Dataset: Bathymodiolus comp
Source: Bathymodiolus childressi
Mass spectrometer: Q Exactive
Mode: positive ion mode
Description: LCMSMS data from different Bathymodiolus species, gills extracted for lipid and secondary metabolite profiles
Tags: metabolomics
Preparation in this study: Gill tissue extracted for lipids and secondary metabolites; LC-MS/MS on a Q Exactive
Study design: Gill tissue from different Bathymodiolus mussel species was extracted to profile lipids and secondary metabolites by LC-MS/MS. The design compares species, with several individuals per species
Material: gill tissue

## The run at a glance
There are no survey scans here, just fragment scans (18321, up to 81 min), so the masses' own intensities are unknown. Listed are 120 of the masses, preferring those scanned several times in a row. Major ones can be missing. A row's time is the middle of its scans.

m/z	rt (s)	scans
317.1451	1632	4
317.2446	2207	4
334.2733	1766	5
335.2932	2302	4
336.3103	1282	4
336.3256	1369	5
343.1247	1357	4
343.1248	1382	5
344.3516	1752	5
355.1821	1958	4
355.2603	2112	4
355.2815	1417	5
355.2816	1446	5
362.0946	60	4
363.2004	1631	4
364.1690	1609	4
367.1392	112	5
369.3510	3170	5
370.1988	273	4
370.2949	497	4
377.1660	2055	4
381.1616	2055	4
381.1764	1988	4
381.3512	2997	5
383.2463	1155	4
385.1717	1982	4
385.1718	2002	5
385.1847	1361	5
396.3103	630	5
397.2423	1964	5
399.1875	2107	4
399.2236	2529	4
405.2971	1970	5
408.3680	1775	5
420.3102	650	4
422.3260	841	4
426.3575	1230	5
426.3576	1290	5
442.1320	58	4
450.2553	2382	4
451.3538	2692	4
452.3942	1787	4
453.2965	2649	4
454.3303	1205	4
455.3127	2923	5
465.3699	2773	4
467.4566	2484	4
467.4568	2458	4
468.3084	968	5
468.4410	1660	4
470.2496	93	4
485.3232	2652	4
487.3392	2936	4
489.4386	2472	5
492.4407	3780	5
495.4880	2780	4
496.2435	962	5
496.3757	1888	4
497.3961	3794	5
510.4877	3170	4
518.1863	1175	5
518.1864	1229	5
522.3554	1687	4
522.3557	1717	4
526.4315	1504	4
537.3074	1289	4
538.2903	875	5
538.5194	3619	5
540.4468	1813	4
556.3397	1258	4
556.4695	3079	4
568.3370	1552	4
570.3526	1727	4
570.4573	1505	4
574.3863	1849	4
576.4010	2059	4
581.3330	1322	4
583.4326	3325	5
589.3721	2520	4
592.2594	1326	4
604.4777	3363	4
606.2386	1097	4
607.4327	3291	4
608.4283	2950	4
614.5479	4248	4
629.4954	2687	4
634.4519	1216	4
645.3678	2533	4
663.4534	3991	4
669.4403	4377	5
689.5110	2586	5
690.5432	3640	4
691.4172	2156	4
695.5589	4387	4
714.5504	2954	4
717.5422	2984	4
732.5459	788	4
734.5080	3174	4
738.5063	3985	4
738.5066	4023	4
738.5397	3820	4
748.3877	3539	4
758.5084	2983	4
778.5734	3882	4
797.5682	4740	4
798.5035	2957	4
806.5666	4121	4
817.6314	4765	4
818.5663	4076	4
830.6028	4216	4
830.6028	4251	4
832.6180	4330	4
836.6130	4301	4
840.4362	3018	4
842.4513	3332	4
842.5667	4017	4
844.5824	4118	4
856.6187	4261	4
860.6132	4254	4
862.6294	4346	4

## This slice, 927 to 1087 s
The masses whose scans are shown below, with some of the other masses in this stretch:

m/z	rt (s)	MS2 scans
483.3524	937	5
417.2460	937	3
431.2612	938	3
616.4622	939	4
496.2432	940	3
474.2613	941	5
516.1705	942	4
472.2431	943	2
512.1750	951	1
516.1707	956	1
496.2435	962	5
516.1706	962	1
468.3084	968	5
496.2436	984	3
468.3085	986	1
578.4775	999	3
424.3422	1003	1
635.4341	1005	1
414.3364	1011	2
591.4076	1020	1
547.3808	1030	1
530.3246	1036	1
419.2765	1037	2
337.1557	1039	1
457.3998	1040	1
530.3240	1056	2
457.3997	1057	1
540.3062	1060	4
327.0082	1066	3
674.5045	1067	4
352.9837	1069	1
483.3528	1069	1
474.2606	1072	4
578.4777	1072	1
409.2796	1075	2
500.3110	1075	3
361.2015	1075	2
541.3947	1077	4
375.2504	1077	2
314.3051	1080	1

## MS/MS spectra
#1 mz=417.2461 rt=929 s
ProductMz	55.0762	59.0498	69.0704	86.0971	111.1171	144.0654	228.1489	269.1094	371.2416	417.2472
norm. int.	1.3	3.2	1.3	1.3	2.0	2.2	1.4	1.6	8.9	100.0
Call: Losses from the precursor: CH2O2 to 371.2416. Low-mass fragments fit 144.0654 C6H10NO3+, 111.1171 C8H15+, 86.0971 C5H12N+, 69.0704 C5H9+, 59.0498 C3H7O+.

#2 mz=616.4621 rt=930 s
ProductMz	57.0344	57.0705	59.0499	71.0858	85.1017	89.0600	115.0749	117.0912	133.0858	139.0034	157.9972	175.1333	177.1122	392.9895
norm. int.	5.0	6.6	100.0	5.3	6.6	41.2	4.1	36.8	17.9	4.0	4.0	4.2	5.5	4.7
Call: PPG (10), CC(O)COC(C)COC(C)COC(C)COC(C)COC(C)COC(C)COC(C)COC(C)COC(C)CO or a close isomer (C30H62O11, [M+NH4]+). Class: Organooxygen compounds.
Possible structures for C30H62O11 [M+NH4]+ (probability):
- PPG (10), CC(O)COC(C)COC(C)COC(C)COC(C)COC(C)COC(C)COC(C)COC(C)COC(C)CO (34%)
- other (66%)
Assigned peaks:
- m/z 57.0344 C3H5O+
- m/z 57.0705 C4H9+
- m/z 59.0499 C3H7O+
- m/z 71.0858 C5H11+
- m/z 85.1017 C6H13+
- m/z 89.0600 C4H9O2+
- m/z 115.0749 C6H11O2+
- m/z 117.0912 C6H13O2+
- m/z 133.0858 C6H13O3+
- m/z 175.1333 C9H19O3+
- m/z 177.1122 C8H17O4+

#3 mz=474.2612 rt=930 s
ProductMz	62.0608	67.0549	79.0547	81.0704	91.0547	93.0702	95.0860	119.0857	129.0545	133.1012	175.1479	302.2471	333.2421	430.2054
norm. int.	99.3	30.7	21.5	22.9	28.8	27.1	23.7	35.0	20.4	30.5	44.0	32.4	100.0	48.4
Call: LPE 18:4, C23H40NO7P, [M+H]+; lysophosphatidylethanolamine by its class-specific fragments. The chain is known only by its carbons and double bonds.
Assigned peaks:
- m/z 62.0608 C2H8NO+
- m/z 67.0549 C5H7+
- m/z 79.0547 C6H7+
- m/z 81.0704 C6H9+
- m/z 91.0547 C7H7+
- m/z 93.0702 C7H9+
- m/z 95.0860 C7H11+
- m/z 119.0857 C9H11+
- m/z 129.0545 C6H9O3+
- m/z 133.1012 C10H13+
- m/z 175.1479 C13H19+
- m/z 333.2421 C21H33O3+

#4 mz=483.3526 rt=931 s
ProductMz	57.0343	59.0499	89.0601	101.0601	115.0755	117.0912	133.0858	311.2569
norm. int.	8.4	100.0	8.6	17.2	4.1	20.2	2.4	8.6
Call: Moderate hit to PPG (8), CC(O)COC(C)COC(C)COC(C)COC(C)COC(C)COC(C)COC(C)CO; C24H50O9 as [M+H]+. The formula is firmer than the structure. Class: Organic oxygen compounds > Organooxygen compounds.
Assigned peaks:
- m/z 57.0343 C3H5O+
- m/z 59.0499 C3H7O+
- m/z 115.0755 C6H11O2+
- m/z 117.0912 C6H13O2+

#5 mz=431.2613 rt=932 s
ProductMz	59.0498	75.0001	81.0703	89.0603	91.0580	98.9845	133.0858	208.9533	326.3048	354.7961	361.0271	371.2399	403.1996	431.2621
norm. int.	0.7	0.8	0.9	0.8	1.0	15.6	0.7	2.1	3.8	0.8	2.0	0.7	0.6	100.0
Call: Ion formula C20H40NaO8+; adduct and structure open. Another ion of the same compound would help confirm this.
Assigned peaks:
- m/z 59.0498 C3H7O+
- m/z 81.0703 C6H9+
- m/z 89.0603 C4H9O2+
- m/z 133.0858 C6H13O3+
- m/z 431.2621 C20H40NaO8+ precursor

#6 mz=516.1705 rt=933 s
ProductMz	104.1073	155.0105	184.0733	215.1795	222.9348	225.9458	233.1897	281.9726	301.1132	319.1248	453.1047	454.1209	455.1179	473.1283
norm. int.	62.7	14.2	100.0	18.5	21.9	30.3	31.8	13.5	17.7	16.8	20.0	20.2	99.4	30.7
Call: Low-mass fragments fit 104.1073 C5H14NO+.

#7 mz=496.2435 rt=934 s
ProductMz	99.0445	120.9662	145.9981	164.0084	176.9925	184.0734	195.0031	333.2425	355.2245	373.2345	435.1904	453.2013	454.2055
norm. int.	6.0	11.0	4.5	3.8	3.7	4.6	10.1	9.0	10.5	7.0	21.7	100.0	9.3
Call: C23H40NNaO7P+; most likely C23H40NO7P as [M+Na]+. No structure assigned. Class: Glycerophospholipids.
Assigned peaks:
- m/z 99.0445 C5H7O2+
- m/z 145.9981 C2H6NNaO3P+
- m/z 195.0031 C3H9NaO6P+
- m/z 333.2425 C21H33O3+
- m/z 355.2245 C21H32NaO3+
- m/z 435.1904 C21H33NaO6P+ loss of C2H7NO
- m/z 453.2013 C21H35NaO7P+ loss of C2H5N

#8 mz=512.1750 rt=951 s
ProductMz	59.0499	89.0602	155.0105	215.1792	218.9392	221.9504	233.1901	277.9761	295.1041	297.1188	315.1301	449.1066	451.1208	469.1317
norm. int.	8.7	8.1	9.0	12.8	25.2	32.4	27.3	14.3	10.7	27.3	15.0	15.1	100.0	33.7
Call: Low-mass fragments fit 89.0602 C4H9O2+, 59.0499 C3H7O+.

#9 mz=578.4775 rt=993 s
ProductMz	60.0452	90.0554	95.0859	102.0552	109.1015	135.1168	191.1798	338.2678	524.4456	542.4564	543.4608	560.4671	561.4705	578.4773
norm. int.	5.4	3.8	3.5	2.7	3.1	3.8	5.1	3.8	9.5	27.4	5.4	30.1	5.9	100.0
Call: C35H64NO5+; most likely C35H63NO5 as [M+H]+. No structure assigned.
Assigned peaks:
- m/z 60.0452 C2H6NO+
- m/z 90.0554 C3H8NO2+
- m/z 95.0859 C7H11+
- m/z 102.0552 C4H8NO2+
- m/z 109.1015 C8H13+
- m/z 135.1168 C10H15+
- m/z 191.1798 C14H23+
- m/z 542.4564 C35H60NO3+ loss of 2 H2O
- m/z 560.4671 C35H62NO4+ loss of H2O
- m/z 578.4773 C35H64NO5+ precursor

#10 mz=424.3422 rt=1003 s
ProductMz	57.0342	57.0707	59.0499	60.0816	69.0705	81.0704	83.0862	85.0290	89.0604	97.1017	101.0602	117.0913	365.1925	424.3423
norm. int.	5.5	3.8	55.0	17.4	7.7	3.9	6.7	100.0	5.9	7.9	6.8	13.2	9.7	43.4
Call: Ion formula C25H46NO4+; adduct and structure open. Class: Fatty Acyls.
Assigned peaks:
- m/z 57.0342 C3H5O+
- m/z 59.0499 C3H7O+
- m/z 60.0816 C3H10N+
- m/z 69.0705 C5H9+
- m/z 83.0862 C6H11+
- m/z 85.0290 C4H5O2+
- m/z 97.1017 C7H13+
- m/z 101.0602 C5H9O2+
- m/z 117.0913 C6H13O2+
- m/z 424.3423 C25H46NO4+ precursor

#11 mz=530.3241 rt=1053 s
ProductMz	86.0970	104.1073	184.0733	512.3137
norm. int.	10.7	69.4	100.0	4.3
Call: Level 3: LPC 19:4 | C27H48NO7P | [M+H]+. The chain is known only by its carbons and double bonds.
Assigned peaks:
- m/z 86.0970 C5H12N+
- m/z 104.1073 C5H14NO+
- m/z 184.0733 C5H15NO4P+
- m/z 512.3137 C27H47NO6P+ loss of H2O

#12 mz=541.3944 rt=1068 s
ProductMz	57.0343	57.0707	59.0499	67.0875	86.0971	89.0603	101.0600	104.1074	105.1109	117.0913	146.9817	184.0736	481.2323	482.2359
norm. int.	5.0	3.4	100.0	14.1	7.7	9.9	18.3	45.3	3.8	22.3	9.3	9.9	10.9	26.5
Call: [M+H]+ of C27H56O10, probably PPG (9), CC(O)COC(C)COC(C)COC(C)COC(C)COC(C)COC(C)COC(C)COC(C)CO. Class: Organooxygen compounds. This scan alone may not settle the call.
Possible structures for C27H56O10 [M+H]+ (probability):
- PPG (9), CC(O)COC(C)COC(C)COC(C)COC(C)COC(C)COC(C)COC(C)COC(C)CO (87%)
- other (13%)
Assigned peaks:
- m/z 57.0343 C3H5O+
- m/z 59.0499 C3H7O+
- m/z 89.0603 C4H9O2+ (piece *COC(C)CO)
- m/z 101.0600 C5H9O2+
- m/z 117.0913 C6H13O2+

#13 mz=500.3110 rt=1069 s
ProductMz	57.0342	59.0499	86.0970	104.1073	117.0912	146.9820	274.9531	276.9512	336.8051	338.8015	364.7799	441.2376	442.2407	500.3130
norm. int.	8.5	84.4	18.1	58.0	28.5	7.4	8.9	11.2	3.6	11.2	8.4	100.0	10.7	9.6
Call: C24H48NNaO6P+; most likely C24H48NO6P as [M+Na]+. No structure assigned. Class: Glycerophospholipids.
Assigned peaks:
- m/z 57.0342 C3H5O+
- m/z 59.0499 C3H7O+
- m/z 86.0970 C5H12N+
- m/z 104.1073 C5H14NO+
- m/z 117.0912 C6H13O2+
- m/z 146.9820 C2H5NaO4P+
- m/z 441.2376 C21H39NaO6P+ loss of C3H9N
- m/z 500.3130 C24H48NNaO6P+ precursor

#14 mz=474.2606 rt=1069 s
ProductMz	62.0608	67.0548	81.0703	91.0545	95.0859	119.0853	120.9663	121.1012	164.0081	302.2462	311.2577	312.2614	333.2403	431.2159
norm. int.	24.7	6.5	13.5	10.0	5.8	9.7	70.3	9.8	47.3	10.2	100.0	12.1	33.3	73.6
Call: Best ion formula, uncertain: C21H42NNaO7P+. Another ion of the same compound would help confirm this.

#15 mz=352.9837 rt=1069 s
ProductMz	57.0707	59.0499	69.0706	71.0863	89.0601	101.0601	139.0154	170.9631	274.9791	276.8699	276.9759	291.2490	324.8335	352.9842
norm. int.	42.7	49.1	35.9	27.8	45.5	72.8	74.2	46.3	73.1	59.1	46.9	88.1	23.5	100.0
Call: Low-mass fragments fit 101.0601 C5H9O2+, 89.0601 C4H9O2+, 71.0863 C5H11+, 69.0706 C5H9+.

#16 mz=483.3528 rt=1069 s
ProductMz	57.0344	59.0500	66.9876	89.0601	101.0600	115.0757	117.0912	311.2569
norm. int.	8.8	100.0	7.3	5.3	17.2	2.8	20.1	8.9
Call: Tentatively PPG (8), CC(O)COC(C)COC(C)COC(C)COC(C)COC(C)COC(C)COC(C)CO (C24H50O9, [M+H]+). Class: Organooxygen compounds.
Possible structures for C24H50O9 [M+H]+ (probability):
- PPG (8), CC(O)COC(C)COC(C)COC(C)COC(C)COC(C)COC(C)COC(C)CO (57%)
- other (43%)
Assigned peaks:
- m/z 57.0344 C3H5O+
- m/z 59.0500 C3H7O+
- m/z 89.0601 C4H9O2+
- m/z 101.0600 C5H9O2+
- m/z 117.0912 C6H13O2+

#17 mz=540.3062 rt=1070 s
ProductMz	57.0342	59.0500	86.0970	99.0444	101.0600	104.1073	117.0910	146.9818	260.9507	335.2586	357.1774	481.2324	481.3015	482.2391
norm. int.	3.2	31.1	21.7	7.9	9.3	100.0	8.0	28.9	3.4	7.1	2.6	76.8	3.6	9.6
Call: C26H48NNaO7P+; most likely C26H48NO7P as [M+Na]+. No structure assigned. Class: Glycerophospholipids.
Assigned peaks:
- m/z 59.0500 C3H7O+
- m/z 86.0970 C5H12N+
- m/z 99.0444 C5H7O2+
- m/z 101.0600 C5H9O2+
- m/z 104.1073 C5H14NO+
- m/z 117.0910 C6H13O2+
- m/z 146.9818 C2H5NaO4P+
- m/z 335.2586 C21H35O3+
- m/z 481.2324 C23H39NaO7P+ loss of C3H9N

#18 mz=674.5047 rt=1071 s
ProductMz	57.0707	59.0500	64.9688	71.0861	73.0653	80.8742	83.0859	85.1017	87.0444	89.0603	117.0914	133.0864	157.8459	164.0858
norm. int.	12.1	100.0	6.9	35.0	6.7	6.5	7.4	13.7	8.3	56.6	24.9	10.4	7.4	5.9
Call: C33H72NO12+; most likely C33H68O12 as [M+NH4]+. No structure assigned. Class: Organooxygen compounds.
Assigned peaks:
- m/z 57.0707 C4H9+
- m/z 59.0500 C3H7O+
- m/z 71.0861 C5H11+
- m/z 73.0653 C4H9O+
- m/z 83.0859 C6H11+
- m/z 85.1017 C6H13+
- m/z 87.0444 C4H7O2+
- m/z 89.0603 C4H9O2+
- m/z 117.0914 C6H13O2+
- m/z 133.0864 C6H13O3+

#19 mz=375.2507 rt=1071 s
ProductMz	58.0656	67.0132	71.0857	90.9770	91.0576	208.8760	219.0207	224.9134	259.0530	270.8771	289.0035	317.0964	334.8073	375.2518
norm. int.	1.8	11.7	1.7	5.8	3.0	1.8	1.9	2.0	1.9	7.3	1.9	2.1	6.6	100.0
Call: Low-mass fragments fit 71.0857 C5H11+, 58.0656 C3H8N+.

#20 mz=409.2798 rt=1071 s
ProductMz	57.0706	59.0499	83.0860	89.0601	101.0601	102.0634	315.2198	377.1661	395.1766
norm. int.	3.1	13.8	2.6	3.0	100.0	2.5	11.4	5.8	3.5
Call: C20H41O8+; most likely C20H40O8 as [M+H]+. No structure assigned.
Possible structures for C20H40O8 [M+H]+ (probability):
- CC(=O)OCC(C)OCC(C)OCC(C)OCC(C)OCC(C)OCC(C)O (in silico) (5%)
- CC(=O)OC(C)COC(C)COC(C)COC(C)COC(C)COC(C)CO (in silico) (5%)
- other (90%)
Assigned peaks:
- m/z 59.0499 C3H7O+
- m/z 101.0601 C5H9O2+

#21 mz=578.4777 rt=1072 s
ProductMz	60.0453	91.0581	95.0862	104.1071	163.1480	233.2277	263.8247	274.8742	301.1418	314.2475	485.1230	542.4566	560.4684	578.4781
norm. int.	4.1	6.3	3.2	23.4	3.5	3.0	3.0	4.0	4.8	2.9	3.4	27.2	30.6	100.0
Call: C35H64NO5+; most likely C35H63NO5 as [M+H]+. No structure assigned.
Assigned peaks:
- m/z 60.0453 C2H6NO+
- m/z 95.0862 C7H11+
- m/z 104.1071 C5H14NO+
- m/z 163.1480 C12H19+
- m/z 233.2277 C17H29+
- m/z 542.4566 C35H60NO3+ loss of 2 H2O
- m/z 560.4684 C35H62NO4+ loss of H2O
- m/z 578.4781 C35H64NO5+ precursor

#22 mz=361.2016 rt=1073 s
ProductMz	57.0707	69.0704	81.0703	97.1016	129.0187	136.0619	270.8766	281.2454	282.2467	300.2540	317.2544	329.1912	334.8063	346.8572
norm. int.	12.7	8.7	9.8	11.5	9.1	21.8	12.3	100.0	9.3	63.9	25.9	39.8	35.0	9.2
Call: Best ion formula, uncertain: C16H34NaO5S+.

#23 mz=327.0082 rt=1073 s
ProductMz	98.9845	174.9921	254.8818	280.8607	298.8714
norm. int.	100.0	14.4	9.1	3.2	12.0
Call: Best ion formula, uncertain: C9H19Cl3O4P+. Class: Organic phosphoric acids and derivatives.
Possible structures for C9H18Cl3O4P [M+H]+ (probability):
- Tris(1-chloro-2-propyl)phosphate, CC(CCl)OP(=O)(OC(C)CCl)OC(C)CCl (22%)
- other (78%)

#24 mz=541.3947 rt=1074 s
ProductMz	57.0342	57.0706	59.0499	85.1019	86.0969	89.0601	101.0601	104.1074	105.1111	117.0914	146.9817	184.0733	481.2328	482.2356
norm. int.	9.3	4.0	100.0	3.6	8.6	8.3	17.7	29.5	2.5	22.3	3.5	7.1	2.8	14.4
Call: Likely PPG (9), CC(O)COC(C)COC(C)COC(C)COC(C)COC(C)COC(C)COC(C)COC(C)CO or a close isomer (C27H56O10, [M+H]+). Class: Organooxygen compounds.
Possible structures for C27H56O10 [M+H]+ (probability):
- PPG (9), CC(O)COC(C)COC(C)COC(C)COC(C)COC(C)COC(C)COC(C)COC(C)CO (45%)
- other (55%)
Assigned peaks:
- m/z 57.0342 C3H5O+
- m/z 57.0706 C4H9+
- m/z 59.0499 C3H7O+
- m/z 89.0601 C4H9O2+
- m/z 101.0601 C5H9O2+
- m/z 117.0914 C6H13O2+

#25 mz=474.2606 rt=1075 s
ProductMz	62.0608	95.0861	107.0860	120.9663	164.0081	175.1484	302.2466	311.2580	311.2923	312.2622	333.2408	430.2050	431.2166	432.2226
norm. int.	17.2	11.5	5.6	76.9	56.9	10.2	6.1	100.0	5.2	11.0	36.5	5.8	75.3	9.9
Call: A weak lead: LPE 16:1, C21H42NO7P, [M+Na]+. Another ion of the same compound would help confirm this.
Assigned peaks:
- m/z 62.0608 C2H8NO+
- m/z 95.0861 C7H11+
- m/z 107.0860 C8H11+
- m/z 164.0081 C2H8NNaO4P+
- m/z 175.1484 C13H19+
- m/z 302.2466 C18H33NNaO+
- m/z 311.2580 C19H35O3+
- m/z 333.2408 C19H34NaO3+
- m/z 431.2166 C19H37NaO7P+ loss of C2H5N

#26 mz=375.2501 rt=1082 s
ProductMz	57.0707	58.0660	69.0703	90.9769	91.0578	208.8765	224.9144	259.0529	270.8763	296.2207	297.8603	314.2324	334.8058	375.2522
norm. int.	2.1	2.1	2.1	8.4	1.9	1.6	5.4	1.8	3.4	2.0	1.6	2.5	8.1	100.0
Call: Low-mass fragments fit 69.0703 C5H9+.

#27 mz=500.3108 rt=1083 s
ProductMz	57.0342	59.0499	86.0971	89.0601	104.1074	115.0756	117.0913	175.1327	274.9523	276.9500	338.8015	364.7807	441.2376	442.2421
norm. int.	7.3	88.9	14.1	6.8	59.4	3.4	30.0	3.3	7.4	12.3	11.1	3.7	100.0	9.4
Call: C24H48NNaO6P+; most likely C24H48NO6P as [M+Na]+. No structure assigned. Class: Glycerophospholipids.
Assigned peaks:
- m/z 57.0342 C3H5O+
- m/z 59.0499 C3H7O+
- m/z 86.0971 C5H12N+
- m/z 104.1074 C5H14NO+
- m/z 117.0913 C6H13O2+
- m/z 441.2376 C21H39NaO6P+ loss of C3H9N

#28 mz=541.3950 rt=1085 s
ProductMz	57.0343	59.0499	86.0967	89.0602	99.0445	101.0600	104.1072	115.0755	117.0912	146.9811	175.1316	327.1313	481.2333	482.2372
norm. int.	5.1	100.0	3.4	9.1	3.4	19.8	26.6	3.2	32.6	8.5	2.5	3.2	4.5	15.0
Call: Tentatively PPG (9), CC(O)COC(C)COC(C)COC(C)COC(C)COC(C)COC(C)COC(C)COC(C)CO (C27H56O10, [M+H]+). Class: Organooxygen compounds.
Possible structures for C27H56O10 [M+H]+ (probability):
- PPG (9), CC(O)COC(C)COC(C)COC(C)COC(C)COC(C)COC(C)COC(C)COC(C)CO (68%)
- other (32%)
Assigned peaks:
- m/z 57.0343 C3H5O+
- m/z 59.0499 C3H7O+
- m/z 89.0602 C4H9O2+
- m/z 101.0600 C5H9O2+
- m/z 117.0912 C6H13O2+

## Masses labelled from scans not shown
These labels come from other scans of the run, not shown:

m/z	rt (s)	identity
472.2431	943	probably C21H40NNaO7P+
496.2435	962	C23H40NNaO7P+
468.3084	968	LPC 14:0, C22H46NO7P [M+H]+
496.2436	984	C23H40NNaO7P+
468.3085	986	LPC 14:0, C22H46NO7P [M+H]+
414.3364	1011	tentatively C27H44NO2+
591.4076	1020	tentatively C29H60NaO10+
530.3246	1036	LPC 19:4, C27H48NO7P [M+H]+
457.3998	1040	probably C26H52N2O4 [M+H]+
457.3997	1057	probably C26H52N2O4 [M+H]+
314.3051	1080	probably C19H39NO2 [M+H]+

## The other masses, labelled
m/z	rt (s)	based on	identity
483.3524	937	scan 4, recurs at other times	tentatively PPG (8) or an isomer, C24H50O9 [M+H]+, usually a lab contaminant (perhaps background, or a peak's tail)
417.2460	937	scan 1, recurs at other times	unknown (perhaps background, or a peak's tail)
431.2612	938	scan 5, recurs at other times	probably C20H40NaO8+ (perhaps background, or a peak's tail)
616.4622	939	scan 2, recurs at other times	PPG (10) or an isomer, C30H62O11 [M+NH4]+, usually a lab contaminant (perhaps background, or a peak's tail)
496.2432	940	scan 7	probably C23H40NO7P [M+Na]+
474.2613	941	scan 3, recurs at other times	LPE 18:4, C23H40NO7P [M+H]+ (perhaps background, or a peak's tail)
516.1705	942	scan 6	unknown
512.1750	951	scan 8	unknown
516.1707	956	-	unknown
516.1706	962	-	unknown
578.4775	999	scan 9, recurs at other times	probably C35H63NO5 [M+H]+ (perhaps background, or a peak's tail)
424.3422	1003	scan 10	C25H46NO4+
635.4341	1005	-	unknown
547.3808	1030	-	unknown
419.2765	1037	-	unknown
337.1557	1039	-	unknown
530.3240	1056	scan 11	LPC 19:4, C27H48NO7P [M+H]+
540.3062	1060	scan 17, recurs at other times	probably C26H48NO7P [M+Na]+ (perhaps background, or a peak's tail)
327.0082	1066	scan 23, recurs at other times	tentatively C9H19Cl3O4P+ (perhaps background, or a peak's tail)
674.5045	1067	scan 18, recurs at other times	probably C33H68O12 [M+NH4]+ (perhaps background, or a peak's tail)
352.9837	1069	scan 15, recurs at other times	unknown (perhaps background, or a peak's tail)
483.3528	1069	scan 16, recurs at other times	tentatively PPG (8), C24H50O9 [M+H]+, usually a lab contaminant (perhaps background, or a peak's tail)
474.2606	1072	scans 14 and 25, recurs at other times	tentatively LPE 16:1, C21H42NO7P [M+Na]+ (perhaps background, or a peak's tail)
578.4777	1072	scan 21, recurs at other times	probably C35H63NO5 [M+H]+ (perhaps background, or a peak's tail)
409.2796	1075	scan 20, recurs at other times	probably C20H40O8 [M+H]+ (perhaps background, or a peak's tail)
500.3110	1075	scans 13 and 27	probably C24H48NO6P [M+Na]+
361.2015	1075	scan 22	tentatively C16H34NaO5S+
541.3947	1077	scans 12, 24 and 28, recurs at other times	likely PPG (9), C27H56O10 [M+H]+, usually a lab contaminant (perhaps background, or a peak's tail)
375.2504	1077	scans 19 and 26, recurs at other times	unknown (perhaps background, or a peak's tail)